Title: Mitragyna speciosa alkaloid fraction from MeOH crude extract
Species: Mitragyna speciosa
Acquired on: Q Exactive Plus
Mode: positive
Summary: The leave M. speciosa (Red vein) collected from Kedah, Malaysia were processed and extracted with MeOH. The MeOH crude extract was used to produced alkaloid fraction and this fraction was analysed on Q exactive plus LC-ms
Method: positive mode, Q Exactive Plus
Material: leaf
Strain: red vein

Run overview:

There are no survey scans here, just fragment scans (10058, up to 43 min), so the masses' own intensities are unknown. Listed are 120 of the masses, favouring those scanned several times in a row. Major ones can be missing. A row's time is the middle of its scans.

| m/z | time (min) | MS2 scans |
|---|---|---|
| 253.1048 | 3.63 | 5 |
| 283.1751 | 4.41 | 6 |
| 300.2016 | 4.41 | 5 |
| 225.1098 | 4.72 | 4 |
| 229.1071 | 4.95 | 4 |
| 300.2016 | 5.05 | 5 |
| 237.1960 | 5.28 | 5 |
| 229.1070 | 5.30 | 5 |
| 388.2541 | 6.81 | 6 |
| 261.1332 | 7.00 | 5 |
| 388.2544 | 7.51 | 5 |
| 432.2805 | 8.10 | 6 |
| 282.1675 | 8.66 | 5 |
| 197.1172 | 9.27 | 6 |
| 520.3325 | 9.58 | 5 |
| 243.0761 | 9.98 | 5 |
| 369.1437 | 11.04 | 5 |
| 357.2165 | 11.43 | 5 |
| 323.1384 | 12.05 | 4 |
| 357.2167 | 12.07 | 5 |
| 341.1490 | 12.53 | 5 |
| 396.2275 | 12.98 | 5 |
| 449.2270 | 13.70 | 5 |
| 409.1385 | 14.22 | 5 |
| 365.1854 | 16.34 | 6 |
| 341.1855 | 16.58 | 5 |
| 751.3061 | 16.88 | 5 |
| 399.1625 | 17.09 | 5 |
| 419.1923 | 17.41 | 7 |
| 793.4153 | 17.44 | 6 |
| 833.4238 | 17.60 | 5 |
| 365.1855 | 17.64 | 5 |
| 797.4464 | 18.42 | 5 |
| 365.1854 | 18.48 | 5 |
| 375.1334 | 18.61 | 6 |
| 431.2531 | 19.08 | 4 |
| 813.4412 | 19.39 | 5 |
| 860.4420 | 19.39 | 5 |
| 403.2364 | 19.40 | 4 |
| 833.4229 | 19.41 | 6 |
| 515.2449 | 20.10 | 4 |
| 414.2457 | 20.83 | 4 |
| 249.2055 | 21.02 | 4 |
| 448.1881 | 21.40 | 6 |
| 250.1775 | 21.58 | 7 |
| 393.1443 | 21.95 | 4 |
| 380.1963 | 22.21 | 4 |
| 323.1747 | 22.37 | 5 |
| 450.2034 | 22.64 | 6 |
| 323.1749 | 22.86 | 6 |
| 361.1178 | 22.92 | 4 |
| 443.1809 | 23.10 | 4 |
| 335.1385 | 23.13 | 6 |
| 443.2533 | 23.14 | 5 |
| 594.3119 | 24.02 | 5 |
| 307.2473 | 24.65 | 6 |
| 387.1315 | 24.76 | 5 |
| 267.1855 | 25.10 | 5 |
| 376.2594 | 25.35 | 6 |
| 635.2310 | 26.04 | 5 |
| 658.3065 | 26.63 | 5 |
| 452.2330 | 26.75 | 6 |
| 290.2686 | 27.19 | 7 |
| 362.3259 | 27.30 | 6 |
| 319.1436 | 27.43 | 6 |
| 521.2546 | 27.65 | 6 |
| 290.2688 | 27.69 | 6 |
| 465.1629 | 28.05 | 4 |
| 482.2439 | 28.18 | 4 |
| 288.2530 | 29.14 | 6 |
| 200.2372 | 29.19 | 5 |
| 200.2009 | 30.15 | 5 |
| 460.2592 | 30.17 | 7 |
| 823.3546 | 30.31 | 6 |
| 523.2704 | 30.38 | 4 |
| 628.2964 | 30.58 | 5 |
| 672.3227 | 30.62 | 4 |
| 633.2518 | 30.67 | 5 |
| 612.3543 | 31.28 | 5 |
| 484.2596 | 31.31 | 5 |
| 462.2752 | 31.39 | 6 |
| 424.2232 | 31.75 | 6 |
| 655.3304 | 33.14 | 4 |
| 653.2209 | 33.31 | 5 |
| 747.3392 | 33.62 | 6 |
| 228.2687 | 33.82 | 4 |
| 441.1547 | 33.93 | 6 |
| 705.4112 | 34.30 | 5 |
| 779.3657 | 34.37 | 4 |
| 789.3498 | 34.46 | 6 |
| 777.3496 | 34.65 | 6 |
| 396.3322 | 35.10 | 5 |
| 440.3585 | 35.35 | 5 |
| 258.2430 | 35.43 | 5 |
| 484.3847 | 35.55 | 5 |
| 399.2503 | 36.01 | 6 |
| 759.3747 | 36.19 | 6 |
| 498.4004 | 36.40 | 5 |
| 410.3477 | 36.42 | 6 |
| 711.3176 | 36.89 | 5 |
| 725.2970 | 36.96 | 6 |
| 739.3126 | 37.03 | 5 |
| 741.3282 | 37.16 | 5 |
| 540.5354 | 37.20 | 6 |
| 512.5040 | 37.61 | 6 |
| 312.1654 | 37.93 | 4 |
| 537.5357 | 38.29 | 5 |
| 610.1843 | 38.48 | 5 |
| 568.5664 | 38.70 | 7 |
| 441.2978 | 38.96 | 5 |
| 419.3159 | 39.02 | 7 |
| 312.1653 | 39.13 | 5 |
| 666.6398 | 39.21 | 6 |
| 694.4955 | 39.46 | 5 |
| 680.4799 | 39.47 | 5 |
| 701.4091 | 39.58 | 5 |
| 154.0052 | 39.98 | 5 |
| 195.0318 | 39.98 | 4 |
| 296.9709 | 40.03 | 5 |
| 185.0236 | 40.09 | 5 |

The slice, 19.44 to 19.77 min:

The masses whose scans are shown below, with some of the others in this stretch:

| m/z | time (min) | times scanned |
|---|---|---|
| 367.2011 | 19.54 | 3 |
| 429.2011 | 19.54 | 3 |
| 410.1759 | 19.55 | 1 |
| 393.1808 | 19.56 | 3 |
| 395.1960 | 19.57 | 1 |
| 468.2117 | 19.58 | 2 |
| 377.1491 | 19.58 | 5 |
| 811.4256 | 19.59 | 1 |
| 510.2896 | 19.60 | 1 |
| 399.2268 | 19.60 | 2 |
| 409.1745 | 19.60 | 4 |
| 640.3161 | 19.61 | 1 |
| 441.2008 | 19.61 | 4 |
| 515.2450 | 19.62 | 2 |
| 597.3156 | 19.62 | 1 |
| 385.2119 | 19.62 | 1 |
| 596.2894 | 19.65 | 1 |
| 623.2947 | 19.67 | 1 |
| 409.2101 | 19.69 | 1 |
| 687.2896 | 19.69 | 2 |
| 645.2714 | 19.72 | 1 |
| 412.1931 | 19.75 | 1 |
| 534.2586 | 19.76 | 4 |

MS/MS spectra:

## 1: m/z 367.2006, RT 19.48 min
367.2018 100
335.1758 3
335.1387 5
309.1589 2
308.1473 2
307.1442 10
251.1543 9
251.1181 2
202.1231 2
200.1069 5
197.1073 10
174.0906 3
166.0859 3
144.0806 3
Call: C22H27N2O3+; most likely C22H26N2O3 as [M+H]+. No structure assigned.
Peaks:
m/z 144.0806 C10H10N+
m/z 166.0859 C9H12NO2+
m/z 174.0906 C11H12NO+ loss of C11H15NO2
m/z 197.1073 C13H13N2+ loss of C9H14O3
m/z 200.1069 C13H14NO+ loss of C9H13NO2
m/z 202.1231 C13H16NO+ loss of C9H11NO2
m/z 251.1181 C16H15N2O+ loss of C6H12O2
m/z 251.1543 C17H19N2+ loss of C5H8O3
m/z 307.1442 C19H19N2O2+ loss of C3H8O
m/z 309.1589 C19H21N2O2+ loss of C3H6O
m/z 335.1758 C21H23N2O2+ loss of CH4O
m/z 367.2018 C22H27N2O3+ precursor

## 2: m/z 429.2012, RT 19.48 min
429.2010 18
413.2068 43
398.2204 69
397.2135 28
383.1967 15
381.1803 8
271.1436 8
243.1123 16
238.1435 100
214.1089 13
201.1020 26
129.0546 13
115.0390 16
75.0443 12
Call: C23H29N2O6+; most likely C23H28N2O6 as [M+H]+. No structure assigned.
Peaks:
m/z 75.0443 C3H7O2+
m/z 115.0390 C5H7O3+
m/z 129.0546 C6H9O3+
m/z 201.1020 C12H13N2O+
m/z 214.1089 C13H14N2O+•
m/z 238.1435 C13H20NO3+ loss of C10H9NO3
m/z 243.1123 C14H15N2O2+ loss of C9H14O4
m/z 271.1436 C16H19N2O2+ loss of C7H10O4
m/z 381.1803 C22H25N2O4+ loss of CH4O2
m/z 383.1967 C22H27N2O4+ loss of CH2O2
m/z 429.2010 C23H29N2O6+ precursor

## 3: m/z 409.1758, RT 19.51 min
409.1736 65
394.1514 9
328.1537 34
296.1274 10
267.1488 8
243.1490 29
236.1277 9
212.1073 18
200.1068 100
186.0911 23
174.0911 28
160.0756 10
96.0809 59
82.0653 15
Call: Best ion formula, uncertain: C23H25N2O5+.
Peaks:
m/z 82.0653 C5H8N+
m/z 96.0809 C6H10N+
m/z 160.0756 C10H10NO+
m/z 174.0911 C11H12NO+
m/z 186.0911 C12H12NO+
m/z 200.1068 C13H14NO+
m/z 212.1073 C14H14NO+ loss of C9H11NO4
m/z 236.1277 C13H18NO3+ loss of C10H7NO2
m/z 243.1490 C15H19N2O+ loss of C8H6O4
m/z 267.1488 C17H19N2O+ loss of C6H6O4
m/z 296.1274 C18H18NO3+ loss of C5H7NO2
m/z 328.1537 C19H22NO4+ loss of C4H3NO
m/z 409.1736 C23H25N2O5+ precursor

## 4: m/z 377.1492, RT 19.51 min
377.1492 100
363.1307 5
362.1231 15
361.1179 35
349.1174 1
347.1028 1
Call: Best ion formula, uncertain: C22H21N2O4+. Possibly formed in the source.
Peaks:
m/z 361.1179 C21H17N2O4+ loss of CH4
m/z 377.1492 C22H21N2O4+ precursor

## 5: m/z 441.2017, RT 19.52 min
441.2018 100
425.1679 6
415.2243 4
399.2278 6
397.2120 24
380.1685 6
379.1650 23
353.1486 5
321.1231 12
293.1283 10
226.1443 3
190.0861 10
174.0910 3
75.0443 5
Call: Losses from the precursor: CO2 to 397.2120. Low-mass fragments fit 75.0443 C3H7O2+.

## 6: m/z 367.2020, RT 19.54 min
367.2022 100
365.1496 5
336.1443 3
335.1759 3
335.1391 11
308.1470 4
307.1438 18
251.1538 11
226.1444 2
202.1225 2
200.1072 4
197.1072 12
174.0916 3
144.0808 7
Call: C22H27N2O3+; most likely C22H26N2O3 as [M+H]+. No structure assigned.
Peaks:
m/z 144.0808 C10H10N+
m/z 174.0916 C11H12NO+ loss of C11H15NO2
m/z 197.1072 C13H13N2+ loss of C9H14O3
m/z 200.1072 C13H14NO+ loss of C9H13NO2
m/z 202.1225 C13H16NO+ loss of C9H11NO2
m/z 226.1444 C12H20NO3+ loss of C10H7N
m/z 251.1538 C17H19N2+ loss of C5H8O3
m/z 307.1438 C19H19N2O2+ loss of C3H8O
m/z 335.1759 C21H23N2O2+ loss of CH4O
m/z 367.2022 C22H27N2O3+ precursor

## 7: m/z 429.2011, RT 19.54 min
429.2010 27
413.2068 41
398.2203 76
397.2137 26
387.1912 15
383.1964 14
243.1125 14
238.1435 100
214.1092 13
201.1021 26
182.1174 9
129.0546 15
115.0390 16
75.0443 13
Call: C23H29N2O6+; most likely C23H28N2O6 as [M+H]+. No structure assigned.
Peaks:
m/z 75.0443 C3H7O2+
m/z 115.0390 C5H7O3+
m/z 129.0546 C6H9O3+
m/z 182.1174 C10H16NO2+
m/z 201.1021 C12H13N2O+
m/z 214.1092 C13H14N2O+•
m/z 238.1435 C13H20NO3+ loss of C10H9NO3
m/z 243.1125 C14H15N2O2+ loss of C9H14O4
m/z 383.1964 C22H27N2O4+ loss of CH2O2
m/z 387.1912 C21H27N2O5+ loss of C2H2O
m/z 429.2010 C23H29N2O6+ precursor

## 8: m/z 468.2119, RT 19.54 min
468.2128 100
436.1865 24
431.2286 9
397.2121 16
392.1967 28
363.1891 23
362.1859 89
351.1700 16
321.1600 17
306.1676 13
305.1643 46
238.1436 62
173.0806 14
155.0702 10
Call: Losses from the precursor: CH4O to 436.1865.

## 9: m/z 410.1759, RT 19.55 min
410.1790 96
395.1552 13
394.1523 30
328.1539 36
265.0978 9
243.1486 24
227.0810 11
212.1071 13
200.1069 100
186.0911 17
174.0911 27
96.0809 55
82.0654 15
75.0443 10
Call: Low-mass fragments fit 96.0809 C6H10N+, 82.0654 C5H8N+, 75.0443 C3H7O2+.

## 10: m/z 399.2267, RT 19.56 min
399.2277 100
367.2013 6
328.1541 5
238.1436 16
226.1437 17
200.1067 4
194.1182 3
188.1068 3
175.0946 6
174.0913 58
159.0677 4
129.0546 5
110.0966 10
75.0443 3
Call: [M+H]+ of Mitragynine (C23H30N2O4); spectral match. CCC1CN2CCc3c([nH]c4cccc(OC)c34)C2CC1C(=COC)C(=O)OC A positional isomer or stereoisomer could give the same spectrum. (Alkaloids and derivatives / Corynanthean-type alkaloids).
Peaks:
m/z 110.0966 C7H12N+
m/z 129.0546 C6H9O3+
m/z 174.0913 C11H12NO+
m/z 188.1068 C12H14NO+
m/z 194.1182 C11H16NO2+
m/z 200.1067 C13H14NO+ loss of C10H17NO3
m/z 226.1437 C12H20NO3+ loss of C11H11NO
m/z 238.1436 C13H20NO3+ loss of C10H11NO
m/z 328.1541 C19H22NO4+ loss of C4H9N
m/z 367.2013 C22H27N2O3+ loss of CH4O
m/z 399.2277 C23H31N2O4+ precursor

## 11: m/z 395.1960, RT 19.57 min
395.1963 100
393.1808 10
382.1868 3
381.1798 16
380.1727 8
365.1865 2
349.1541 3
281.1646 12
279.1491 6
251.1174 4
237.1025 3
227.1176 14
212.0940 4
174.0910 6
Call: C23H27N2O4+; most likely C23H26N2O4 as [M+H]+. No structure assigned.
Peaks:
m/z 174.0910 C11H12NO+
m/z 212.0940 C13H12N2O+•
m/z 227.1176 C14H15N2O+ loss of C9H12O3
m/z 237.1025 C15H13N2O+ loss of C8H14O3
m/z 251.1174 C16H15N2O+ loss of C7H12O3
m/z 279.1491 C18H19N2O+ loss of C5H8O3
m/z 281.1646 C18H21N2O+ loss of C5H6O3
m/z 349.1541 C21H21N2O3+ loss of C2H6O
m/z 365.1865 C22H25N2O3+ loss of CH2O
m/z 380.1727 C22H24N2O4+•
m/z 381.1798 C22H25N2O4+ loss of CH2
m/z 382.1868 C22H26N2O4+•
m/z 395.1963 C23H27N2O4+ precursor

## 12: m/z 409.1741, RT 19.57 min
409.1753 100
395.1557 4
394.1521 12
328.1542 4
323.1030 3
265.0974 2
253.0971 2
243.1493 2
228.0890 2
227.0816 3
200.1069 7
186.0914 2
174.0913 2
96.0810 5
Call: C23H25N2O5+; most likely C23H24N2O5 as [M+H]+. No structure assigned.
Peaks:
m/z 96.0810 C6H10N+
m/z 174.0913 C11H12NO+
m/z 186.0914 C12H12NO+
m/z 200.1069 C13H14NO+
m/z 227.0816 C13H11N2O2+ loss of C10H14O3
m/z 228.0890 C13H12N2O2+•
m/z 243.1493 C15H19N2O+ loss of C8H6O4
m/z 253.0971 C15H13N2O2+ loss of C8H12O3
m/z 265.0974 C16H13N2O2+ loss of C7H12O3
m/z 323.1030 C18H15N2O4+ loss of C5H10O
m/z 328.1542 C19H22NO4+ loss of C4H3NO
m/z 394.1521 C22H22N2O5+•
m/z 409.1753 C23H25N2O5+ precursor
Chance of each structure for C23H24N2O5 [M+H]+:
Bleekerine, COC(=O)C1=COC(C)C2C[n+]3ccc4c([n-]c5cc(OC)c(OC)cc54)c3CC12: 0.15
not listed: 0.85

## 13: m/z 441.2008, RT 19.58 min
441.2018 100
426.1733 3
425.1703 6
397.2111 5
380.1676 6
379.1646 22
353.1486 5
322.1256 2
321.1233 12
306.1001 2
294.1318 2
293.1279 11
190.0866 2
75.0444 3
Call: Losses from the precursor: CO2 to 397.2111. Low-mass fragments fit 75.0444 C3H7O2+.

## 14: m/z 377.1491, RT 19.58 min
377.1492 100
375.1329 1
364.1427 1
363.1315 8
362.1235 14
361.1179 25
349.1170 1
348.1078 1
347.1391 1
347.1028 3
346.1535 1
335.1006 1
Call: Best ion formula, uncertain: C22H21N2O4+. Possibly formed in the source.
Peaks:
m/z 347.1028 C20H15N2O4+ loss of C2H6
m/z 349.1170 C20H17N2O4+ loss of C2H4
m/z 361.1179 C21H17N2O4+ loss of CH4
m/z 377.1492 C22H21N2O4+ precursor

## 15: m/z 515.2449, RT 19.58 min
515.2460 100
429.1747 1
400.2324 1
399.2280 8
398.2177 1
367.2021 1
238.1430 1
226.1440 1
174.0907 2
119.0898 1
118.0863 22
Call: Ion formula C23H40NaO11+; adduct and structure open. Another ion of the same compound would help confirm this.

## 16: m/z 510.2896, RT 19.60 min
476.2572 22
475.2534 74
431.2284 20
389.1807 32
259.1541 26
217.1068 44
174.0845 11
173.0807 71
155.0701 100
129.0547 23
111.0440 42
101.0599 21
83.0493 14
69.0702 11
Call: C23H44NO11+; most likely C23H40O11 as [M+NH4]+. No structure assigned. Class: Carboxylic acids and derivatives.
Peaks:
m/z 69.0702 C5H9+
m/z 83.0493 C5H7O+
m/z 101.0599 C5H9O2+
m/z 111.0440 C6H7O2+
m/z 129.0547 C6H9O3+
m/z 155.0701 C8H11O3+
m/z 173.0807 C8H13O4+
m/z 217.1068 C10H17O5+
m/z 259.1541 C13H23O5+
m/z 431.2284 C21H35O9+
m/z 475.2534 C23H39O10+ loss of H2O + NH3

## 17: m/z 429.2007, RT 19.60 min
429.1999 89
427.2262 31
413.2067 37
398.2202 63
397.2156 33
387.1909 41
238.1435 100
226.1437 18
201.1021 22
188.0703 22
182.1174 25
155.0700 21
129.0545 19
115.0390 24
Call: Best ion formula, uncertain: C23H29N2O6+.
Peaks:
m/z 115.0390 C5H7O3+
m/z 129.0545 C6H9O3+
m/z 155.0700 C8H11O3+
m/z 182.1174 C10H16NO2+
m/z 188.0703 C11H10NO2+
m/z 201.1021 C12H13N2O+
m/z 226.1437 C12H20NO3+
m/z 238.1435 C13H20NO3+ loss of C10H9NO3
m/z 387.1909 C21H27N2O5+ loss of C2H2O
m/z 429.1999 C23H29N2O6+ precursor

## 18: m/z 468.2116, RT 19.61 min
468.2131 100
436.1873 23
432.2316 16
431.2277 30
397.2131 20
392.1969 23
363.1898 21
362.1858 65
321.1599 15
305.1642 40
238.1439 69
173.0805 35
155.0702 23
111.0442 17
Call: Losses from the precursor: CH4O to 436.1873. Candidate ion formulas, none certain: C25H30N3O6+, score 0.13.

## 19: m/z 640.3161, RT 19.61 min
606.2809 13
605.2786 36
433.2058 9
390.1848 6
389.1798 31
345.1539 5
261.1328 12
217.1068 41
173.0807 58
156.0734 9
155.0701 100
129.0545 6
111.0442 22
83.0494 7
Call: C28H50NO15+; most likely C28H46O15 as [M+NH4]+. No structure assigned.
Peaks:
m/z 83.0494 C5H7O+
m/z 111.0442 C6H7O2+
m/z 129.0545 C6H9O3+
m/z 155.0701 C8H11O3+
m/z 173.0807 C8H13O4+
m/z 217.1068 C10H17O5+
m/z 261.1328 C12H21O6+
m/z 345.1539 C16H25O8+
m/z 389.1798 C18H29O9+
m/z 433.2058 C20H33O10+
m/z 605.2786 C28H45O14+ loss of H2O + NH3

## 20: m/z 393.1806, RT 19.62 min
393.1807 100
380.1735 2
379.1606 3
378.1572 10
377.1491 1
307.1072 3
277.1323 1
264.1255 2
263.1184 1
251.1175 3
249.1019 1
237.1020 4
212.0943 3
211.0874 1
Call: Ion formula C23H25N2O4+; adduct and structure open.
Peaks:
m/z 211.0874 C13H11N2O+ loss of C10H14O3
m/z 212.0943 C13H12N2O+•
m/z 237.1020 C15H13N2O+ loss of C8H12O3
m/z 249.1019 C16H13N2O+ loss of C7H12O3
m/z 251.1175 C16H15N2O+ loss of C7H10O3
m/z 263.1184 C17H15N2O+ loss of C6H10O3
m/z 264.1255 C17H16N2O+•
m/z 277.1323 C18H17N2O+ loss of C5H8O3
m/z 307.1072 C18H15N2O3+ loss of C5H10O
m/z 377.1491 C22H21N2O4+ loss of CH4
m/z 378.1572 C22H22N2O4+•
m/z 380.1735 C22H24N2O4+•
m/z 393.1807 C23H25N2O4+ precursor

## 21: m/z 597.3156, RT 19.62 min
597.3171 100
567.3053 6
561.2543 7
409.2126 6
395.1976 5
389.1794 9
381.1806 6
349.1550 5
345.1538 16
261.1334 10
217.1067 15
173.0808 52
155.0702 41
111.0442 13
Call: Losses from the precursor: CH2O to 567.3053.

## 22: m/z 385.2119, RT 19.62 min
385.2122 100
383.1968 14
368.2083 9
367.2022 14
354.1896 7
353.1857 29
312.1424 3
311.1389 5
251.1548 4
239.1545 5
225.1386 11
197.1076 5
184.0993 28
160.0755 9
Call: Ion formula C22H29N2O4+; adduct and structure open. Class: Corynanthean-type alkaloids.
Peaks:
m/z 160.0755 C10H10NO+
m/z 184.0993 C12H12N2+•
m/z 197.1076 C13H13N2+ loss of C9H16O4
m/z 225.1386 C15H17N2+ loss of C7H12O4
m/z 239.1545 C16H19N2+ loss of C6H10O4
m/z 251.1548 C17H19N2+ loss of C5H10O4
m/z 311.1389 C18H19N2O3+ loss of C4H10O
m/z 353.1857 C21H25N2O3+ loss of CH4O
m/z 367.2022 C22H27N2O3+ loss of H2O
m/z 368.2083 C22H28N2O3+•
m/z 385.2122 C22H29N2O4+ precursor

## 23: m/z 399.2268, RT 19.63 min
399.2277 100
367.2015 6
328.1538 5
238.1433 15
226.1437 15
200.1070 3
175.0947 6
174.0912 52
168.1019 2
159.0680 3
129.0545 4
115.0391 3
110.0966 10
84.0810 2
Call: [M+H]+ of Mitragynine (C23H30N2O4); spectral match. CCC1CN2CCc3c([nH]c4cccc(OC)c34)C2CC1C(=COC)C(=O)OC Stereochemistry is not determined. Belongs to Corynanthean-type alkaloids.
Peaks:
m/z 110.0966 C7H12N+
m/z 129.0545 C6H9O3+
m/z 168.1019 C9H14NO2+
m/z 174.0912 C11H12NO+
m/z 200.1070 C13H14NO+ loss of C10H17NO3
m/z 226.1437 C12H20NO3+ loss of C11H11NO
m/z 238.1433 C13H20NO3+ loss of C10H11NO
m/z 328.1538 C19H22NO4+ loss of C4H9N
m/z 367.2015 C22H27N2O3+ loss of CH4O
m/z 399.2277 C23H31N2O4+ precursor

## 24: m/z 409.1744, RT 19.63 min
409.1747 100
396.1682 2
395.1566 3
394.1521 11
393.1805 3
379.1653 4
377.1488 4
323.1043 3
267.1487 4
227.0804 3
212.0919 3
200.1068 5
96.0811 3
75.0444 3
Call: C23H25N2O5+; most likely C23H24N2O5 as [M+H]+. No structure assigned.
Peaks:
m/z 75.0444 C3H7O2+
m/z 96.0811 C6H10N+
m/z 200.1068 C13H14NO+
m/z 212.0919 C10H14NO4+ loss of C13H11NO
m/z 227.0804 C13H11N2O2+ loss of C10H14O3
m/z 267.1487 C17H19N2O+ loss of C6H6O4
m/z 323.1043 C18H15N2O4+ loss of C5H10O
m/z 377.1488 C22H21N2O4+ loss of CH4O
m/z 379.1653 C22H23N2O4+ loss of CH2O
m/z 394.1521 C22H22N2O5+•
m/z 396.1682 C22H24N2O5+•
m/z 409.1747 C23H25N2O5+ precursor
Chance of each structure for C23H24N2O5 [M+H]+:
Bleekerine, COC(=O)C1=COC(C)C2C[n+]3ccc4c([n-]c5cc(OC)c(OC)cc54)c3CC12: 0.15
not listed: 0.85

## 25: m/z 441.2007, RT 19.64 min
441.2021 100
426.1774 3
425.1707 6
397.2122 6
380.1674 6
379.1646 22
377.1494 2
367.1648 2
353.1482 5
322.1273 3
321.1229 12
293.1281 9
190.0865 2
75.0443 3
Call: Losses from the precursor: CO2 to 397.2122. Low-mass fragments fit 75.0443 C3H7O2+. Candidate ion formulas, none certain: C24H29N2O6+, score 0.15.

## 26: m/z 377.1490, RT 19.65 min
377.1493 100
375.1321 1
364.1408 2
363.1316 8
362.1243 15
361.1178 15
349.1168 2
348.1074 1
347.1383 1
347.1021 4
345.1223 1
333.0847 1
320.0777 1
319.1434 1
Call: Best ion formula, uncertain: C22H21N2O4+. Possibly formed in the source.
Peaks:
m/z 319.1434 C20H19N2O2+ loss of C2H2O2
m/z 345.1223 C21H17N2O3+ loss of CH4O
m/z 347.1021 C20H15N2O4+ loss of C2H6
m/z 347.1383 C21H19N2O3+ loss of CH2O
m/z 349.1168 C20H17N2O4+ loss of C2H4
m/z 361.1178 C21H17N2O4+ loss of CH4
m/z 362.1243 C21H18N2O4+•
m/z 364.1408 C21H20N2O4+•
m/z 377.1493 C22H21N2O4+ precursor

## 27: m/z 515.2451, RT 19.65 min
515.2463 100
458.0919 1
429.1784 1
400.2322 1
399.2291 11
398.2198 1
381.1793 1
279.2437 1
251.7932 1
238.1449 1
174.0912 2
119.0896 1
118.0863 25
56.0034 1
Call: Elutes with scan 16, and together they fit one molecule, C23H40O11, as [M+NH4]+ there and [M+Na]+ here. That would make the ion C23H40NaO11+.

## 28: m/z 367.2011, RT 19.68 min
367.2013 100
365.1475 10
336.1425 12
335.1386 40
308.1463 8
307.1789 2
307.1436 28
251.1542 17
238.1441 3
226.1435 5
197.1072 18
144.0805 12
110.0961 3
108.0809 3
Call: C22H27N2O3+; most likely C22H26N2O3 as [M+H]+. No structure assigned.
Peaks:
m/z 108.0809 C7H10N+
m/z 110.0961 C7H12N+
m/z 144.0805 C10H10N+
m/z 197.1072 C13H13N2+ loss of C9H14O3
m/z 226.1435 C12H20NO3+ loss of C10H7N
m/z 238.1441 C13H20NO3+ loss of C9H7N
m/z 251.1542 C17H19N2+ loss of C5H8O3
m/z 307.1436 C19H19N2O2+ loss of C3H8O
m/z 307.1789 C20H23N2O+ loss of C2H4O2
m/z 367.2013 C22H27N2O3+ precursor

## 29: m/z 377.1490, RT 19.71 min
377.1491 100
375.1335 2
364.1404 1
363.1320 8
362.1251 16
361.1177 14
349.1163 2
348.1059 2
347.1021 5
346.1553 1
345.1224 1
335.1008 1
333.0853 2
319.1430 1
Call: Candidate ion formulas, none certain: C22H21N2O4+, score 0.66; C13H31O8P2+, score 0.12. Top candidate: [M+H]+ of C22H20N2O4. Assuming C22H21N2O4+: assigned ions: 363.1320 C21H19N2O4+, 361.1177 C21H17N2O4+, 347.1021 C20H15N2O4+, 345.1224 C21H17N2O3+, 335.1008 C19H15N2O4+, 333.0853 C19H13N2O4+, 319.1430 C20H19N2O2+.

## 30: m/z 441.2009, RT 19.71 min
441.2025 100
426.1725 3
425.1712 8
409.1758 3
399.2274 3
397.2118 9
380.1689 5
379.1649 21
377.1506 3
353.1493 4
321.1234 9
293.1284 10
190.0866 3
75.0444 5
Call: Losses from the precursor: CH4O to 409.1758, CO2 to 397.2118. Low-mass fragments fit 75.0444 C3H7O2+. Candidate ion formulas, none certain: C24H29N2O6+, score 0.14.

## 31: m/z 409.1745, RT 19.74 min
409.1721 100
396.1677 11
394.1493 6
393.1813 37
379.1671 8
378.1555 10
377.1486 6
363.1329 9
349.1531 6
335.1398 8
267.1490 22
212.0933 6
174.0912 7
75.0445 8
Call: Losses from the precursor: CH4O to 377.1486, C2H6O to 363.1329, C2H4O2 to 349.1531. Low-mass fragments fit 75.0445 C3H7O2+.

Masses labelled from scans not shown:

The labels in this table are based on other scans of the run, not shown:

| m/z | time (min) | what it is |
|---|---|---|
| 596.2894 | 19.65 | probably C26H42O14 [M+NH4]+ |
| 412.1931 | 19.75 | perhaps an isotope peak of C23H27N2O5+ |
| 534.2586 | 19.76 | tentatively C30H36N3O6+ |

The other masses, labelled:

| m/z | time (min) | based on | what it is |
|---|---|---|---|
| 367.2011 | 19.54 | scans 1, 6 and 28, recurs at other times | probably C22H26N2O3 [M+H]+ (perhaps background, or a peak's tail) |
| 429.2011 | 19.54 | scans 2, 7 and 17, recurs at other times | probably C23H28N2O6 [M+H]+ (perhaps background, or a peak's tail) |
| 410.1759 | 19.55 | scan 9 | unassigned |
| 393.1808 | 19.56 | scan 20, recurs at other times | C23H25N2O4+ (perhaps background, or a peak's tail) |
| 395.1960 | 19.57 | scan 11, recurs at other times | probably C23H26N2O4 [M+H]+ (perhaps background, or a peak's tail) |
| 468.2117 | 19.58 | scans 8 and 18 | unassigned |
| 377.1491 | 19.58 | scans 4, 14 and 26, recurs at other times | tentatively C22H21N2O4+ (perhaps background, or a peak's tail) |
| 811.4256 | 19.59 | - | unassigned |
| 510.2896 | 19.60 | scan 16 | probably C23H40O11 [M+NH4]+ |
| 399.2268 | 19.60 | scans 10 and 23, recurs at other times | putatively Mitragynine, C23H30N2O4 [M+H]+ (perhaps background, or a peak's tail) |
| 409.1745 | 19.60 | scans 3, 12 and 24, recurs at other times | probably C23H24N2O5 [M+H]+ (perhaps background, or a peak's tail) |
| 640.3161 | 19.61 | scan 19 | probably C28H46O15 [M+NH4]+ |
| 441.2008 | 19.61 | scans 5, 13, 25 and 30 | unassigned |
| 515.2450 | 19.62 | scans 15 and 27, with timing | probably [M+Na]+ of the molecule that gives 510.2896 (C23H40O11) |
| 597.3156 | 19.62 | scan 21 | unassigned |
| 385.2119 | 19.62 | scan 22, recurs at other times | C22H29N2O4+ (perhaps background, or a peak's tail) |
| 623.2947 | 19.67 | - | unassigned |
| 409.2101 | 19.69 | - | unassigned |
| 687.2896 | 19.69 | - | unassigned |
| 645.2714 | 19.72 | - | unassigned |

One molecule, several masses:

- At 19.60 min, 2 masses probably come from one molecule, C23H40O11: 510.2896 [M+NH4]+ and 515.2450 [M+Na]+.